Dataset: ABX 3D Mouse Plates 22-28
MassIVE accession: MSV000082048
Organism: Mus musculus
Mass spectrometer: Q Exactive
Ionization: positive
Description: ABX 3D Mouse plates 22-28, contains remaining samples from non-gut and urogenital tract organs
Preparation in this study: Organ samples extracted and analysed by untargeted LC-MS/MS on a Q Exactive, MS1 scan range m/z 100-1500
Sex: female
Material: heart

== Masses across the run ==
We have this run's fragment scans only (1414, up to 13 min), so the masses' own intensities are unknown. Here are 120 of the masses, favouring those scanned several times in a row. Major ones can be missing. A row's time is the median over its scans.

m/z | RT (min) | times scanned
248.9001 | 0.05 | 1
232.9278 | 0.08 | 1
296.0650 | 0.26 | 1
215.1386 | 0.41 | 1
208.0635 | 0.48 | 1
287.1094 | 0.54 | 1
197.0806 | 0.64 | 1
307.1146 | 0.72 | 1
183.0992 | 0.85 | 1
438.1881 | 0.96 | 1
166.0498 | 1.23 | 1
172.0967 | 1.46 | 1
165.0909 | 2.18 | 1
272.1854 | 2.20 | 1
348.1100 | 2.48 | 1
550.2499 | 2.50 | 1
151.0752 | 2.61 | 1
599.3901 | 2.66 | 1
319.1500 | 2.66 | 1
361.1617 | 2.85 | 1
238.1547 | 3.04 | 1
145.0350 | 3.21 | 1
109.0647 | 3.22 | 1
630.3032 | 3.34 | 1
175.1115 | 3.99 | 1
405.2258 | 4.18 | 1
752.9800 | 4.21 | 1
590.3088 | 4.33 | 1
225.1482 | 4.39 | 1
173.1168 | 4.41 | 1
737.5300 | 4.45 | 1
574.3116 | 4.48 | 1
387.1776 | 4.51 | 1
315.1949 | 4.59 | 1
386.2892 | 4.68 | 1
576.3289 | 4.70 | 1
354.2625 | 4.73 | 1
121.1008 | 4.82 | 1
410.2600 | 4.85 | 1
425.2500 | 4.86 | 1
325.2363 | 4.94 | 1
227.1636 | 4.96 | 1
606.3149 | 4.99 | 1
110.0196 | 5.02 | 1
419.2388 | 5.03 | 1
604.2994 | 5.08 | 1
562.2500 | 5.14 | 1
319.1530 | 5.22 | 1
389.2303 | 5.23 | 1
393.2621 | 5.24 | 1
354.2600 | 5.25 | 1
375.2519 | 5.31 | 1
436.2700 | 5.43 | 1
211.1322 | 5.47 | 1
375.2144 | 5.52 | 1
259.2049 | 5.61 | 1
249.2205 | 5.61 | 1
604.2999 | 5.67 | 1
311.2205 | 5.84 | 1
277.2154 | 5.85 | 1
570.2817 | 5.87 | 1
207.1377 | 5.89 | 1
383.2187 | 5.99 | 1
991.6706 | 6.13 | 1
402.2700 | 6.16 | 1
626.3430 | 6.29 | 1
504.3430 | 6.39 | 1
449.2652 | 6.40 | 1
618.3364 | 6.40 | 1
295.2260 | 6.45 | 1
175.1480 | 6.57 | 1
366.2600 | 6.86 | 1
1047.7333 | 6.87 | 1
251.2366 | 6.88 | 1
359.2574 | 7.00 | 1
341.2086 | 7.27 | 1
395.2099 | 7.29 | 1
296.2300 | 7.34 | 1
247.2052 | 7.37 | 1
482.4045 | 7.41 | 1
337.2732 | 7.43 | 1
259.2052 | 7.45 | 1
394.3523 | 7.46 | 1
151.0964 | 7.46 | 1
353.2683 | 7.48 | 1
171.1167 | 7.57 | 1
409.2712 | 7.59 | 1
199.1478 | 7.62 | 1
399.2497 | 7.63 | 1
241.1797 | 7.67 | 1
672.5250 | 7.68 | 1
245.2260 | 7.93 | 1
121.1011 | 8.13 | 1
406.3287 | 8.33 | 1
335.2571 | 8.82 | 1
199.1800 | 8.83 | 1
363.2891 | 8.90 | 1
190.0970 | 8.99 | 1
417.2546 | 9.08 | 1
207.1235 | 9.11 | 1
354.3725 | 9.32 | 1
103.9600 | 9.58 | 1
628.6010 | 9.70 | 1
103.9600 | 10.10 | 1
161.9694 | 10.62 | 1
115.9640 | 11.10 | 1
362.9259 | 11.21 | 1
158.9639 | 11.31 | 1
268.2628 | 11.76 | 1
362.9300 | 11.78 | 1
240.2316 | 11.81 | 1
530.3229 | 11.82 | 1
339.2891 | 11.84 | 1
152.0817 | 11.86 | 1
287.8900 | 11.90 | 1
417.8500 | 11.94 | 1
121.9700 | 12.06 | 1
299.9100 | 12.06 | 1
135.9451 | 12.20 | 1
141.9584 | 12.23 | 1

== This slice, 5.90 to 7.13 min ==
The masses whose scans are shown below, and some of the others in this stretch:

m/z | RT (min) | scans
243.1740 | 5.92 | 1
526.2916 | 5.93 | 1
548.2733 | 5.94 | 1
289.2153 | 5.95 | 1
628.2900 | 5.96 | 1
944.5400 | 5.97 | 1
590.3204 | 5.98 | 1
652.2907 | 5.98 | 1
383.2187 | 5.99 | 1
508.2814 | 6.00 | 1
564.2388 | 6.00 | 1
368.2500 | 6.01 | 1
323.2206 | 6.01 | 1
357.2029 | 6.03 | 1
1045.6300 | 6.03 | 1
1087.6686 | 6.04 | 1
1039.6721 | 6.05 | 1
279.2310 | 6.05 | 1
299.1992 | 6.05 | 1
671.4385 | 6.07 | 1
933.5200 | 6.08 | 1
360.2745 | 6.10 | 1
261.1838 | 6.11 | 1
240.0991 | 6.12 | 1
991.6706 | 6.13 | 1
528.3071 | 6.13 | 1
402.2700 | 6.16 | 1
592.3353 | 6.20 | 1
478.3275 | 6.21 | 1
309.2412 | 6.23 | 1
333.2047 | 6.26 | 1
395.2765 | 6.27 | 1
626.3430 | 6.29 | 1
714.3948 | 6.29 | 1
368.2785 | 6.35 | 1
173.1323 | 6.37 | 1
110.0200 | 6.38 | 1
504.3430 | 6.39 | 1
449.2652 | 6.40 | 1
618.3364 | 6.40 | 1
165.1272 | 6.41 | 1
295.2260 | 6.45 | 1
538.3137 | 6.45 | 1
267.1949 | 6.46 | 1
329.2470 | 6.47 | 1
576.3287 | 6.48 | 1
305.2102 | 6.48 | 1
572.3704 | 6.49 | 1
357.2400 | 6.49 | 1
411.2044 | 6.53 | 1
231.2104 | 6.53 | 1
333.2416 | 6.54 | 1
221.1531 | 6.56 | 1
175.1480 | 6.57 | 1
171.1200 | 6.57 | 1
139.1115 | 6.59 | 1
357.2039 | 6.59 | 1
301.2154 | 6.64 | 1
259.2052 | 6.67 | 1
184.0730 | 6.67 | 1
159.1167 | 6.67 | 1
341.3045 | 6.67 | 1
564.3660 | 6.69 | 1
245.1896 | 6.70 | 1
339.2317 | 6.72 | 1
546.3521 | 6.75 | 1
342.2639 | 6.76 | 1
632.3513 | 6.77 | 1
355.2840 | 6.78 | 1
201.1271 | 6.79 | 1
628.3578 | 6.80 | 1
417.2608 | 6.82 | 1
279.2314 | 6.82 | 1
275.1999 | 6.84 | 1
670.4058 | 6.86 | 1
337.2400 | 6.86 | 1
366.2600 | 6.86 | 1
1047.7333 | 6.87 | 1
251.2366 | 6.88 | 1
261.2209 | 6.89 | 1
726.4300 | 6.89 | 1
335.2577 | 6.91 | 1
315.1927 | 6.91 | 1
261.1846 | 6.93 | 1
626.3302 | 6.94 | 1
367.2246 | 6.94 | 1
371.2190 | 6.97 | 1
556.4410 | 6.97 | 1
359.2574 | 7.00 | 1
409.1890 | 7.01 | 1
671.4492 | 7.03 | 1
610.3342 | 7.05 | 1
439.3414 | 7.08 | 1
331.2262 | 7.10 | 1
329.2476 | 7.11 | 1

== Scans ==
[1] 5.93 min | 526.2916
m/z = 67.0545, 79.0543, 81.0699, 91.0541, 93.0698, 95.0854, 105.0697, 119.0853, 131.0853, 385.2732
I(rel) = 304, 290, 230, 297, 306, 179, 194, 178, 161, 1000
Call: Level 3: LPE 22:6 | C27H44NO7P | [M+H]+. The chain is known only by its carbons and double bonds.
Peak formulas, by exact mass:
  m/z 385.2732 C25H37O3+
  m/z 131.0853 C10H11+
  m/z 119.0853 C9H11+
  m/z 105.0697 C8H9+
  m/z 95.0854 C7H11+
  m/z 93.0698 C7H9+
  m/z 91.0541 C7H7+
  m/z 81.0699 C6H9+
  m/z 79.0543 C6H7+
  m/z 67.0545 C5H7+

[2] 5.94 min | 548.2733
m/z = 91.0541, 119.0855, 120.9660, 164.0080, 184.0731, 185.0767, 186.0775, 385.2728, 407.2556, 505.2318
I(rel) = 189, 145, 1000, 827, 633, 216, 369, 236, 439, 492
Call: Comes out with scan 1, and the two masses fit one molecule, C27H44NO7P, as [M+H]+ there and [M+Na]+ here. So this ion is probably C27H44NNaO7P+.
Peak formulas, by exact mass:
  m/z 505.2318 C25H39NaO7P+ (C2H5N lost)
  m/z 385.2728 C25H37O3+
  m/z 164.0080 C2H8NNaO4P+
  m/z 119.0855 C9H11+
  m/z 91.0541 C7H7+

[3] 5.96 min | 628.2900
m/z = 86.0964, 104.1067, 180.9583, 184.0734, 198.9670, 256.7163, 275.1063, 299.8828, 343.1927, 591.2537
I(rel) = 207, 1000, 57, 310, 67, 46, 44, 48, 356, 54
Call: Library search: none. No confident formula. By mass alone: 104.1067 C5H14NO+, 86.0964 C5H12N+.

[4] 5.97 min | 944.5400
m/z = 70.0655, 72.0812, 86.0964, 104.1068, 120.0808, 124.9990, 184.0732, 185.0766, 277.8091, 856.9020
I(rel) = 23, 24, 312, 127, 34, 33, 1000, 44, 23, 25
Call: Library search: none. No confident formula. By mass alone: 104.1068 C5H14NO+, 86.0964 C5H12N+.

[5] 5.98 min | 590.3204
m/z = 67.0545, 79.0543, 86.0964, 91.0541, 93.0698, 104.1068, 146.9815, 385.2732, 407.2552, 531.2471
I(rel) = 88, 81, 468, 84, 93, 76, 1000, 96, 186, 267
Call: A weak lead: LPC 22:6, C30H50NO7P, [M+Na]+. (p = 0.60).
Peak formulas, by exact mass:
  m/z 531.2471 C27H41NaO7P+ (C3H9N lost)
  m/z 385.2732 C25H37O3+
  m/z 146.9815 C2H5NaO4P+
  m/z 104.1068 C5H14NO+
  m/z 93.0698 C7H9+
  m/z 91.0541 C7H7+
  m/z 86.0964 C5H12N+
  m/z 79.0543 C6H7+
  m/z 67.0545 C5H7+

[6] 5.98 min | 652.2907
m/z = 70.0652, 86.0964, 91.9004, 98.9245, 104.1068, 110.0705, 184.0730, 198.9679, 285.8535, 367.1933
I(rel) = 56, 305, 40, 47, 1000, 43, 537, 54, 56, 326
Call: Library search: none. Candidate ion formulas, none certain: C39H42NO8+ 0.14. By mass alone: 104.1068 C5H14NO+, 86.0964 C5H12N+, 70.0652 C4H8N+.

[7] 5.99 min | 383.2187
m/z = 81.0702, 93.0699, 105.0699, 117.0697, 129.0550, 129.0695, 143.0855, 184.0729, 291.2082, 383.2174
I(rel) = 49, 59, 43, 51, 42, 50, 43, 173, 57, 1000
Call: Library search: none. No confident formula. By mass alone: 143.0855 C11H11+, 129.0695 C10H9+, 129.0550 C6H9O3+, 117.0697 C9H9+, 105.0699 C8H9+, 93.0699 C7H9+, 81.0702 C6H9+.

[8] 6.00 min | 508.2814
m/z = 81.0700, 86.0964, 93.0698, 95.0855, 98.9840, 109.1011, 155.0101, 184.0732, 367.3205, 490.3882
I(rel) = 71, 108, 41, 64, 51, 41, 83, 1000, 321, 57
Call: A weak lead: LPE 22:6, C27H44NO7P, [M+H-H2O]+. This ion alone may not settle the call. (p = 0.52).
Peak formulas, by exact mass:
  m/z 184.0732 C5H15NO4P+
  m/z 155.0101 C3H8O5P+
  m/z 109.1011 C8H13+
  m/z 98.9840 H4O4P+
  m/z 95.0855 C7H11+
  m/z 93.0698 C7H9+
  m/z 86.0964 C5H12N+
  m/z 81.0700 C6H9+

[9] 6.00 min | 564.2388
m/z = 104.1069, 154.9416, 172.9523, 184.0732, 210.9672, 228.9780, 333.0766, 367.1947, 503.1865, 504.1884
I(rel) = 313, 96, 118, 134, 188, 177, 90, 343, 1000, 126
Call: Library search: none. No confident formula. By mass alone: 104.1069 C5H14NO+.

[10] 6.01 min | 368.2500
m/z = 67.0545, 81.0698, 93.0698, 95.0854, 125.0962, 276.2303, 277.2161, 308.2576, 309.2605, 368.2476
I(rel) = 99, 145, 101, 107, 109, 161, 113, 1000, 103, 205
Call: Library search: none. No confident formula. By mass alone: 125.0962 C8H13O+, 95.0854 C7H11+, 93.0698 C7H9+, 81.0698 C6H9+, 67.0545 C5H7+.

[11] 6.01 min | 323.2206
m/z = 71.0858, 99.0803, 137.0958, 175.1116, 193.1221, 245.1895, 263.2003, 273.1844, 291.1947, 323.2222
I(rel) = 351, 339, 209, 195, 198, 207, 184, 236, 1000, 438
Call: Likely formula C19H30O4 ([M+H]+, ion C19H31O4+). (p = 0.81). Likely class: Fatty Acyls.
Peak formulas, by exact mass:
  m/z 323.2222 precursor
  m/z 291.1947 C18H27O3+ (CH4O lost)
  m/z 273.1844 C18H25O2+
  m/z 263.2003 C17H27O2+ (C2H4O2 lost)
  m/z 245.1895 C17H25O+ (C2H6O3 lost)
  m/z 193.1221 C12H17O2+
  m/z 175.1116 C12H15O+
  m/z 137.0958 C9H13O+
  m/z 99.0803 C6H11O+
  m/z 71.0858 C5H11+

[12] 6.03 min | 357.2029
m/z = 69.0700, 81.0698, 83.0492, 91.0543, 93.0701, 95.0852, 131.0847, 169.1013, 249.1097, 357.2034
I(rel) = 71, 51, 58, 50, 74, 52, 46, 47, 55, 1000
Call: Best ion formula, uncertain: C20H30NaO4+. (p = 0.75).
Peak formulas, by exact mass:
  m/z 357.2034 precursor
  m/z 249.1097 C12H18NaO4+
  m/z 169.1013 C13H13+
  m/z 131.0847 C10H11+
  m/z 95.0852 C7H11+
  m/z 93.0701 C7H9+
  m/z 91.0543 C7H7+
  m/z 83.0492 C5H7O+
  m/z 81.0698 C6H9+
  m/z 69.0700 C5H9+

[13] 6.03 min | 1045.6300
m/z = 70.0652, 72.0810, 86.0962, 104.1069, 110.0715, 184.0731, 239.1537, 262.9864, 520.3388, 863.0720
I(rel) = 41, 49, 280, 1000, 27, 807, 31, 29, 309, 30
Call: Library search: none. No confident formula. By mass alone: 104.1069 C5H14NO+, 86.0962 C5H12N+.

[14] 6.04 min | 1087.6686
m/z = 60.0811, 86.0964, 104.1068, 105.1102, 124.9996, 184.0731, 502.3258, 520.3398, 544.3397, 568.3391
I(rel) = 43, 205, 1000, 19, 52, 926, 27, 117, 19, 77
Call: Best ion formula, uncertain: C56H101N2O14P2+. (p = 0.59).
Peak formulas, by exact mass:
  m/z 184.0731 C5H15NO4P+
  m/z 124.9996 C2H6O4P+
  m/z 104.1068 C5H14NO+
  m/z 86.0964 C5H12N+
  m/z 60.0811 C3H10N+

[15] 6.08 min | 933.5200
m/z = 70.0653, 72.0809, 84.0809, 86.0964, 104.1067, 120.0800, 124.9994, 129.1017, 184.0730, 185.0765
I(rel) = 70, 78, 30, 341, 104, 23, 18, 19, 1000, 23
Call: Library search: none. No confident formula. By mass alone: 104.1067 C5H14NO+, 86.0964 C5H12N+, 72.0809 C4H10N+, 70.0653 C4H8N+.

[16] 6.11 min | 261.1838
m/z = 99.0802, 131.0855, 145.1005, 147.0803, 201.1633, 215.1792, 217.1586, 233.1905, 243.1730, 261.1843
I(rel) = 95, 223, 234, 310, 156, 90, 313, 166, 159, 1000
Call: Ion formula C17H25O2+; adduct and structure open. (p = 0.99).
Peak formulas, by exact mass:
  m/z 261.1843 precursor
  m/z 233.1905 C16H25O+ (CO lost)
  m/z 217.1586 C15H21O+ (C2H4O lost)
  m/z 215.1792 C16H23+ (CH2O2 lost)
  m/z 201.1633 C15H21+ (C2H4O2 lost)
  m/z 147.0803 C10H11O+
  m/z 145.1005 C11H13+
  m/z 131.0855 C10H11+
  m/z 99.0802 C6H11O+

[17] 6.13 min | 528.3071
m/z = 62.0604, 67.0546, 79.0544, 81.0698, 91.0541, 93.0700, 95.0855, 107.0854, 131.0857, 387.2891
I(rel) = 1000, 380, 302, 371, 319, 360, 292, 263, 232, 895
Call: Ion formula C27H47NO7P+; adduct and structure open. (p = 1.00). Likely class: Glycerophospholipids.
Peak formulas, by exact mass:
  m/z 387.2891 C25H39O3+
  m/z 131.0857 C10H11+
  m/z 107.0854 C8H11+
  m/z 95.0855 C7H11+
  m/z 93.0700 C7H9+
  m/z 91.0541 C7H7+
  m/z 81.0698 C6H9+
  m/z 79.0544 C6H7+
  m/z 67.0546 C5H7+
  m/z 62.0604 C2H8NO+

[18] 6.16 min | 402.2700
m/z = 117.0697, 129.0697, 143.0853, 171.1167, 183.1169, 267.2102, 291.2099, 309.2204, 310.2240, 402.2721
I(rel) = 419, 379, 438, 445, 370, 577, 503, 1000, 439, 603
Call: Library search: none. No confident formula. By mass alone: 171.1167 C13H15+, 143.0853 C11H11+, 129.0697 C10H9+, 117.0697 C9H9+.

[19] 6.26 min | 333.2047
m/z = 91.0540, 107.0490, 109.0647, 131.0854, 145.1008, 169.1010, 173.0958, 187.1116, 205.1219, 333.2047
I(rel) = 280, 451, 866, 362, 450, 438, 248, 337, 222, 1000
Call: Ion formula C20H29O4+; adduct and structure open. (p = 1.00).
Peak formulas, by exact mass:
  m/z 333.2047 precursor
  m/z 205.1219 C13H17O2+
  m/z 187.1116 C13H15O+
  m/z 173.0958 C12H13O+
  m/z 169.1010 C13H13+
  m/z 145.1008 C11H13+
  m/z 131.0854 C10H11+
  m/z 109.0647 C7H9O+
  m/z 107.0490 C7H7O+
  m/z 91.0540 C7H7+

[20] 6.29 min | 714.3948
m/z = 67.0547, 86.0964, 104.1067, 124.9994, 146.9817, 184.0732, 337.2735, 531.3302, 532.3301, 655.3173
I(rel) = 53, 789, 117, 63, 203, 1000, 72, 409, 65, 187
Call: Ion formula C34H62NNaO11P+; adduct and structure open. (p = 0.93). Likely class: Glycerophospholipids.
Peak formulas, by exact mass:
  m/z 337.2735 C21H37O3+
  m/z 146.9817 C2H5NaO4P+
  m/z 104.1067 C5H14NO+
  m/z 86.0964 C5H12N+
  m/z 67.0547 C5H7+

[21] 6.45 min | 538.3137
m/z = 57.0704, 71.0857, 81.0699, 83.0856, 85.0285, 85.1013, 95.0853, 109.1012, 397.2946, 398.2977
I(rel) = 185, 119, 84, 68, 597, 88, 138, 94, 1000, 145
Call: Ion formula C25H49NO9P+; adduct and structure open. (p = 0.95). Likely class: Glycerophospholipids.
Peak formulas, by exact mass:
  m/z 397.2946 C23H41O5+
  m/z 109.1012 C8H13+
  m/z 95.0853 C7H11+
  m/z 85.1013 C6H13+
  m/z 85.0285 C4H5O2+
  m/z 83.0856 C6H11+
  m/z 81.0699 C6H9+
  m/z 71.0857 C5H11+
  m/z 57.0704 C4H9+

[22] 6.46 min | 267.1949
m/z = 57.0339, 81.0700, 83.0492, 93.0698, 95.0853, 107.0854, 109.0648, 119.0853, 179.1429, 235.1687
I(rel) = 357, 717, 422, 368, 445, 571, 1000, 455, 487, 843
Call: Ion formula C16H27O3+; adduct and structure open. (p = 0.99).
Peak formulas, by exact mass:
  m/z 235.1687 C15H23O2+ (CH4O lost)
  m/z 179.1429 C12H19O+ (C4H8O2 lost)
  m/z 119.0853 C9H11+
  m/z 109.0648 C7H9O+
  m/z 107.0854 C8H11+
  m/z 95.0853 C7H11+
  m/z 93.0698 C7H9+
  m/z 83.0492 C5H7O+
  m/z 81.0700 C6H9+
  m/z 57.0339 C3H5O+

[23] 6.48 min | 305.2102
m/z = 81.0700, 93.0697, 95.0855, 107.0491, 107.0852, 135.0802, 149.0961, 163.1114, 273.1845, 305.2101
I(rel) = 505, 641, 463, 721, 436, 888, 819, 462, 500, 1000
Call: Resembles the [M+H-H2O]+ spectrum of FA 20:4;O (m/z 303.2319); the precursor differs by +O -CH2. That gives C19H29O3+. The scaffold is a hypothesis.
Peak formulas, by exact mass:
  m/z 305.2101 precursor
  m/z 163.1114 C11H15O+
  m/z 149.0961 C10H13O+
  m/z 135.0802 C9H11O+
  m/z 107.0852 C8H11+
  m/z 107.0491 C7H7O+
  m/z 95.0855 C7H11+
  m/z 93.0697 C7H9+
  m/z 81.0700 C6H9+

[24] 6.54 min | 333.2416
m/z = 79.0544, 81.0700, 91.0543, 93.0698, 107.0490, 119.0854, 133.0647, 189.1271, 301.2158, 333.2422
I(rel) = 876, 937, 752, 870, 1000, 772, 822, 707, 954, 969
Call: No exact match. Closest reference: Prostaglandin A1, CCCCCC(O)C=CC1C=CC(=O)C1CCCCCCC(=O)O ([M+H-H2O]+ 319.2268), shifted by +14.0157 (+CH2). Ion formula C21H33O3+. The link is tentative.
Peak formulas, by exact mass:
  m/z 333.2422 precursor
  m/z 301.2158 C20H29O2+ (CH4O lost)
  m/z 189.1271 C13H17O+
  m/z 133.0647 C9H9O+
  m/z 119.0854 C9H11+
  m/z 107.0490 C7H7O+
  m/z 93.0698 C7H9+
  m/z 91.0543 C7H7+
  m/z 81.0700 C6H9+
  m/z 79.0544 C6H7+

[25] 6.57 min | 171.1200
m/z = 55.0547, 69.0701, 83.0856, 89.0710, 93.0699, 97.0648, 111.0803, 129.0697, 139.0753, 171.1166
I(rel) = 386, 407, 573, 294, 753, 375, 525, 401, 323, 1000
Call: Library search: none. No confident formula. By mass alone: 89.0710 C3H9N2O+, 83.0856 C6H11+, 69.0701 C5H9+, 55.0547 C4H7+.

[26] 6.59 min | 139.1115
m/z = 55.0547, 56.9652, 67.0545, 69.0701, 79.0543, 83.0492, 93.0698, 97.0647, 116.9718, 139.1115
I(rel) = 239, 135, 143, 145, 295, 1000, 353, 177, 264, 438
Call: Ion formula C9H15O+; adduct and structure open. (p = 1.00).
Peak formulas, by exact mass:
  m/z 139.1115 precursor
  m/z 97.0647 C6H9O+ (C3H6 lost)
  m/z 93.0698 C7H9+ (C2H6O lost)
  m/z 83.0492 C5H7O+ (C4H8 lost)
  m/z 79.0543 C6H7+ (C3H8O lost)
  m/z 69.0701 C5H9+ (C4H6O lost)
  m/z 67.0545 C5H7+ (C4H8O lost)
  m/z 55.0547 C4H7+ (C5H8O lost)

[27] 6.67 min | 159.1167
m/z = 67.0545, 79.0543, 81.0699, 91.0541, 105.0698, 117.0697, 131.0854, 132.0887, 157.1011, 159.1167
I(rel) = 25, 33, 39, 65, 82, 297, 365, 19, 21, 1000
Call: Ion formula C12H15+; adduct and structure open. (p = 1.00).
Peak formulas, by exact mass:
  m/z 159.1167 precursor
  m/z 131.0854 C10H11+ (C2H4 lost)
  m/z 117.0697 C9H9+ (C3H6 lost)
  m/z 105.0698 C8H9+ (C4H6 lost)
  m/z 91.0541 C7H7+ (C5H8 lost)
  m/z 81.0699 C6H9+ (C6H6 lost)
  m/z 79.0543 C6H7+ (C6H8 lost)
  m/z 67.0545 C5H7+ (C7H8 lost)

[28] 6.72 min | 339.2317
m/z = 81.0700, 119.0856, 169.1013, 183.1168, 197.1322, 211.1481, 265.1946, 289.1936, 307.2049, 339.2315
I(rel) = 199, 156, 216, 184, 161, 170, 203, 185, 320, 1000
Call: Ion formula C23H31O2+; adduct and structure open. (p = 1.00).
Peak formulas, by exact mass:
  m/z 339.2315 precursor
  m/z 307.2049 C22H27O+ (CH4O lost)
  m/z 265.1946 C20H25+ (C3H6O2 lost)
  m/z 211.1481 C16H19+
  m/z 197.1322 C15H17+
  m/z 183.1168 C14H15+
  m/z 169.1013 C13H13+
  m/z 119.0856 C9H11+
  m/z 81.0700 C6H9+

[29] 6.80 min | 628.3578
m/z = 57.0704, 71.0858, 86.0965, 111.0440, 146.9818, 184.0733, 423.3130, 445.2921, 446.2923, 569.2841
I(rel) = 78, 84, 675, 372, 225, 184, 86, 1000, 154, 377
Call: [M+Na]+ of PC 22:2;O, C30H56NO9P. (p = 0.92).
Peak formulas, by exact mass:
  m/z 569.2841 C27H47NaO9P+ (C3H9N lost)
  m/z 446.2923 C25H44NaO3P+•
  m/z 146.9818 C2H5NaO4P+
  m/z 111.0440 C6H7O2+
  m/z 86.0965 C5H12N+
  m/z 71.0858 C5H11+
  m/z 57.0704 C4H9+

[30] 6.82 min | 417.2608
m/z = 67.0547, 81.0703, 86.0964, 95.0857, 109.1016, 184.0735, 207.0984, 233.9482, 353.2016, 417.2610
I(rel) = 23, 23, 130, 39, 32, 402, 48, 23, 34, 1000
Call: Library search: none. No confident formula. By mass alone: 109.1016 C8H13+, 95.0857 C7H11+, 86.0964 C5H12N+, 81.0703 C6H9+, 67.0547 C5H7+.

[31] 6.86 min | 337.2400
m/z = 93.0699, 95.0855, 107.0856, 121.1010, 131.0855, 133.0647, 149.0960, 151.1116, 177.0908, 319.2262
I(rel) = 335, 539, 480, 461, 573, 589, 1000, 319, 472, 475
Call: Formula C17H36O4S ([M+H]+), rings plus double bonds: 0. No structure assigned.
Peak formulas, by exact mass:
  m/z 151.1116 C10H15O+
  m/z 149.0960 C10H13O+
  m/z 131.0855 C10H11+
  m/z 121.1010 C9H13+
  m/z 107.0856 C8H11+
  m/z 95.0855 C7H11+
  m/z 93.0699 C7H9+

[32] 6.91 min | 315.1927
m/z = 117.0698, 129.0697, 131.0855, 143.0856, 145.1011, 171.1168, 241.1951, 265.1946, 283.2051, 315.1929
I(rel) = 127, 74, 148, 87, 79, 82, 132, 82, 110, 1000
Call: Ion formula C18H28NaO3+; adduct and structure open. This ion alone may not settle the call. (p = 0.95).
Peak formulas, by exact mass:
  m/z 315.1929 precursor
  m/z 241.1951 C18H25+
  m/z 171.1168 C13H15+
  m/z 145.1011 C11H13+
  m/z 143.0856 C11H11+
  m/z 131.0855 C10H11+
  m/z 129.0697 C10H9+
  m/z 117.0698 C9H9+

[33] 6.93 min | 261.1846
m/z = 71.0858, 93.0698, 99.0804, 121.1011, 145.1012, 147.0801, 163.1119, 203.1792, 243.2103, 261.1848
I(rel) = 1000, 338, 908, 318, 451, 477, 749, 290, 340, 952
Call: A weak lead: FA 17:4;O, C17H26O3, [M+H-H2O]+. (p = 0.66).
Peak formulas, by exact mass:
  m/z 261.1848 precursor
  m/z 203.1792 C15H23+ (C2H2O2 lost)
  m/z 163.1119 C11H15O+ (C6H10O lost)
  m/z 147.0801 C10H11O+
  m/z 145.1012 C11H13+
  m/z 121.1011 C9H13+
  m/z 99.0804 C6H11O+
  m/z 93.0698 C7H9+
  m/z 71.0858 C5H11+

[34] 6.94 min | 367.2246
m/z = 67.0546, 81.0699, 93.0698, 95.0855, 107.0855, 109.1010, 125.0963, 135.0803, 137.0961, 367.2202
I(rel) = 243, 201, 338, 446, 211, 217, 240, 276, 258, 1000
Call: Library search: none. Candidate ion formulas, none certain: C22H32NaO3+ 0.21. By mass alone: 137.0961 C9H13O+, 135.0803 C9H11O+, 125.0963 C8H13O+, 109.1010 C8H13+, 107.0855 C8H11+, 95.0855 C7H11+, 93.0698 C7H9+, 81.0699 C6H9+, 67.0546 C5H7+.

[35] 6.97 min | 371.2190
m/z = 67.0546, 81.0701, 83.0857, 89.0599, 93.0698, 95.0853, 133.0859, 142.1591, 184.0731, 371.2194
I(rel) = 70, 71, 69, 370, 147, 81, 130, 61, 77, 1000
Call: Best ion formula, uncertain: C21H32NaO4+. (p = 0.65).
Peak formulas, by exact mass:
  m/z 371.2194 precursor
  m/z 95.0853 C7H11+
  m/z 93.0698 C7H9+
  m/z 83.0857 C6H11+
  m/z 81.0701 C6H9+
  m/z 67.0546 C5H7+

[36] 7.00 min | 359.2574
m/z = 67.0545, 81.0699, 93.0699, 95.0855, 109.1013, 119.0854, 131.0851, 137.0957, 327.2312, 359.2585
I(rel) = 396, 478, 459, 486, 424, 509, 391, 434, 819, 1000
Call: Ion formula C23H35O3+; adduct and structure open. (p = 1.00).
Peak formulas, by exact mass:
  m/z 359.2585 precursor
  m/z 327.2312 C22H31O2+ (CH4O lost)
  m/z 137.0957 C9H13O+
  m/z 131.0851 C10H11+
  m/z 119.0854 C9H11+
  m/z 109.1013 C8H13+
  m/z 95.0855 C7H11+
  m/z 93.0699 C7H9+
  m/z 81.0699 C6H9+
  m/z 67.0545 C5H7+

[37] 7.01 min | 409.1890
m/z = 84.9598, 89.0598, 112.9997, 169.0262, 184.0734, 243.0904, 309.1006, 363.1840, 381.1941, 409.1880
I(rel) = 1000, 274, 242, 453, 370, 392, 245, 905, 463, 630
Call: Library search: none. No confident formula. Mass differences fit CO to 381.1941, CH2O2 to 363.1840. By mass alone: 89.0598 C4H9O2+.

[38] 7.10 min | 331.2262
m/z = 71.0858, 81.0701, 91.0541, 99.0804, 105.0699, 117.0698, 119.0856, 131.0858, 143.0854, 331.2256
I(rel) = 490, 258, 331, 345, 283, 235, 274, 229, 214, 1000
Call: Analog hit: FA 20:4;O | [M+H-H2O]+ | delta +27.9949 | +CO. That gives C21H31O3+. The formula is firmer than the structure.
Peak formulas, by exact mass:
  m/z 331.2256 precursor
  m/z 143.0854 C11H11+
  m/z 131.0858 C10H11+
  m/z 119.0856 C9H11+
  m/z 117.0698 C9H9+
  m/z 105.0699 C8H9+
  m/z 99.0804 C6H11O+
  m/z 91.0541 C7H7+
  m/z 81.0701 C6H9+
  m/z 71.0858 C5H11+

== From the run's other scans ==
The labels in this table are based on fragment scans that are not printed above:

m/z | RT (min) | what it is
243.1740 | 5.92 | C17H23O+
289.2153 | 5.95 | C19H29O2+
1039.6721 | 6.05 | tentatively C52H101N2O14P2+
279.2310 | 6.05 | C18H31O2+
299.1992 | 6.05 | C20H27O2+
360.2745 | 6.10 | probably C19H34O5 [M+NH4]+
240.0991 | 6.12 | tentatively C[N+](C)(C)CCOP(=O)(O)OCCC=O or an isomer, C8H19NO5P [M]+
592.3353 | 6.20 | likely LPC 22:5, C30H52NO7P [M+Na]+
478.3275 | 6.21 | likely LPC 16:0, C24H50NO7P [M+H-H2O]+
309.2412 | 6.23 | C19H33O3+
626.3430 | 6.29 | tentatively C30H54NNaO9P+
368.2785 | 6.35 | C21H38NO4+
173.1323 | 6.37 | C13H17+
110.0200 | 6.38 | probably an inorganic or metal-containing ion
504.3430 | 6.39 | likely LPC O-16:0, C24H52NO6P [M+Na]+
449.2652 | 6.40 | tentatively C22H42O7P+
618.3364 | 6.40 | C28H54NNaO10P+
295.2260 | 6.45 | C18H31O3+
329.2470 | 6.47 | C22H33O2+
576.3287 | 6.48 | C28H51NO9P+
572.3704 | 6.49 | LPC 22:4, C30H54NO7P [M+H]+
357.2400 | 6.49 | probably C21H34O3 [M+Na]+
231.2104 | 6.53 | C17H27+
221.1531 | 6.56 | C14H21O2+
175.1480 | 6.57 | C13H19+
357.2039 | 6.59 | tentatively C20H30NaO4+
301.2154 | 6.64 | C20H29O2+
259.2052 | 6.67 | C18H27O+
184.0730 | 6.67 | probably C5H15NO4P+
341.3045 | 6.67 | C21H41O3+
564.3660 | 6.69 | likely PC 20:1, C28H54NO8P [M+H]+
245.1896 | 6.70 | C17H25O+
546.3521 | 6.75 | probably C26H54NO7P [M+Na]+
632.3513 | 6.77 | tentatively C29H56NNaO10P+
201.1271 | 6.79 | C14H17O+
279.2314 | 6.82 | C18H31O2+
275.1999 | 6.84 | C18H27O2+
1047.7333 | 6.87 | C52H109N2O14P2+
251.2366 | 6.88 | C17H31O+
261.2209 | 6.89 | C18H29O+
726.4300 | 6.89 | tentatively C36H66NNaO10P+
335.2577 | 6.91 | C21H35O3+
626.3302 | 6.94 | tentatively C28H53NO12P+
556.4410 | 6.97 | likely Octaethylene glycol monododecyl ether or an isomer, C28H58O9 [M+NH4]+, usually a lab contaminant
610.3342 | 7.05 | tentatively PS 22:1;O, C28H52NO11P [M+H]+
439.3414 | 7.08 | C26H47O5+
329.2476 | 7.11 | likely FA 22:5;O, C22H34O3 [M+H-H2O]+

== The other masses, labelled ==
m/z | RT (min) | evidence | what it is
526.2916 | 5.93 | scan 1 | LPE 22:6, C27H44NO7P [M+H]+
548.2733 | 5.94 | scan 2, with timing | probably [M+Na]+ of the molecule that gives 526.2916 (LPE 22:6)
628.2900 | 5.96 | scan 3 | unassigned
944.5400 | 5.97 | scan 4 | unassigned
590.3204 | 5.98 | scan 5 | tentatively LPC 22:6, C30H50NO7P [M+Na]+
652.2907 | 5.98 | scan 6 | unassigned
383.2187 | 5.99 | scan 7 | unassigned
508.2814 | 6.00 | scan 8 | tentatively LPE 22:6, C27H44NO7P [M+H-H2O]+
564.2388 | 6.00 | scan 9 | unassigned
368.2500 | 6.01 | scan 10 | unassigned
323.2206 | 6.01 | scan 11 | probably C19H30O4 [M+H]+
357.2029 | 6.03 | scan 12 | tentatively C20H30NaO4+
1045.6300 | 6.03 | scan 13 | unassigned
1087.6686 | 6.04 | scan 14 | tentatively C56H101N2O14P2+
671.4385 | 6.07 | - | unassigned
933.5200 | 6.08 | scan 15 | unassigned
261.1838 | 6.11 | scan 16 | C17H25O2+
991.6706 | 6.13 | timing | probably [2M+H]+ of the molecule that gives 478.3275 (likely LPC 16:0)
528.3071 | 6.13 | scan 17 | C27H47NO7P+
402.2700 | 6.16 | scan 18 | unassigned
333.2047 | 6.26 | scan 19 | C20H29O4+
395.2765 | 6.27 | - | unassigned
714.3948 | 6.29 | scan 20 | C34H62NNaO11P+
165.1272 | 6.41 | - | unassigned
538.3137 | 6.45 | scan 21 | C25H49NO9P+
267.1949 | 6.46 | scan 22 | C16H27O3+
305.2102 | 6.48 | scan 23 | C19H29O3+
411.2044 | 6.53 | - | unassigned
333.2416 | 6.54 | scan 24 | C21H33O3+
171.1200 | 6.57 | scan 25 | unassigned
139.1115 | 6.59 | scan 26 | C9H15O+
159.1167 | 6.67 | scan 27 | C12H15+
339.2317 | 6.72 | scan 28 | C23H31O2+
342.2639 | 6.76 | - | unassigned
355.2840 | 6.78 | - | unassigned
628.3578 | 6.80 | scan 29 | PC 22:2;O, C30H56NO9P [M+Na]+
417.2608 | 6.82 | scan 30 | unassigned
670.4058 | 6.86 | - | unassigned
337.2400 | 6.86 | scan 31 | probably C17H36O4S [M+H]+
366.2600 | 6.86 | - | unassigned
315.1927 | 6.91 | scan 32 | probably C18H28NaO3+
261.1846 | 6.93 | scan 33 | tentatively FA 17:4;O, C17H26O3 [M+H-H2O]+
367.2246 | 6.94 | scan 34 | unassigned
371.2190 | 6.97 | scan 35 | tentatively C21H32NaO4+
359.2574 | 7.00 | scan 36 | C23H35O3+
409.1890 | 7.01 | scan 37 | unassigned
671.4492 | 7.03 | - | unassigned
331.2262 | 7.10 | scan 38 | C21H31O3+

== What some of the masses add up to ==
- At 5.93 min, 2 masses probably come from one molecule, LPE 22:6 (C27H44NO7P): 526.2916 [M+H]+ and 548.2733 [M+Na]+.
- At 6.21 min, 2 masses probably come from one molecule, likely LPC 16:0 (C24H50NO7P): 478.3275 [M+H-H2O]+ and 991.6706 [2M+H]+.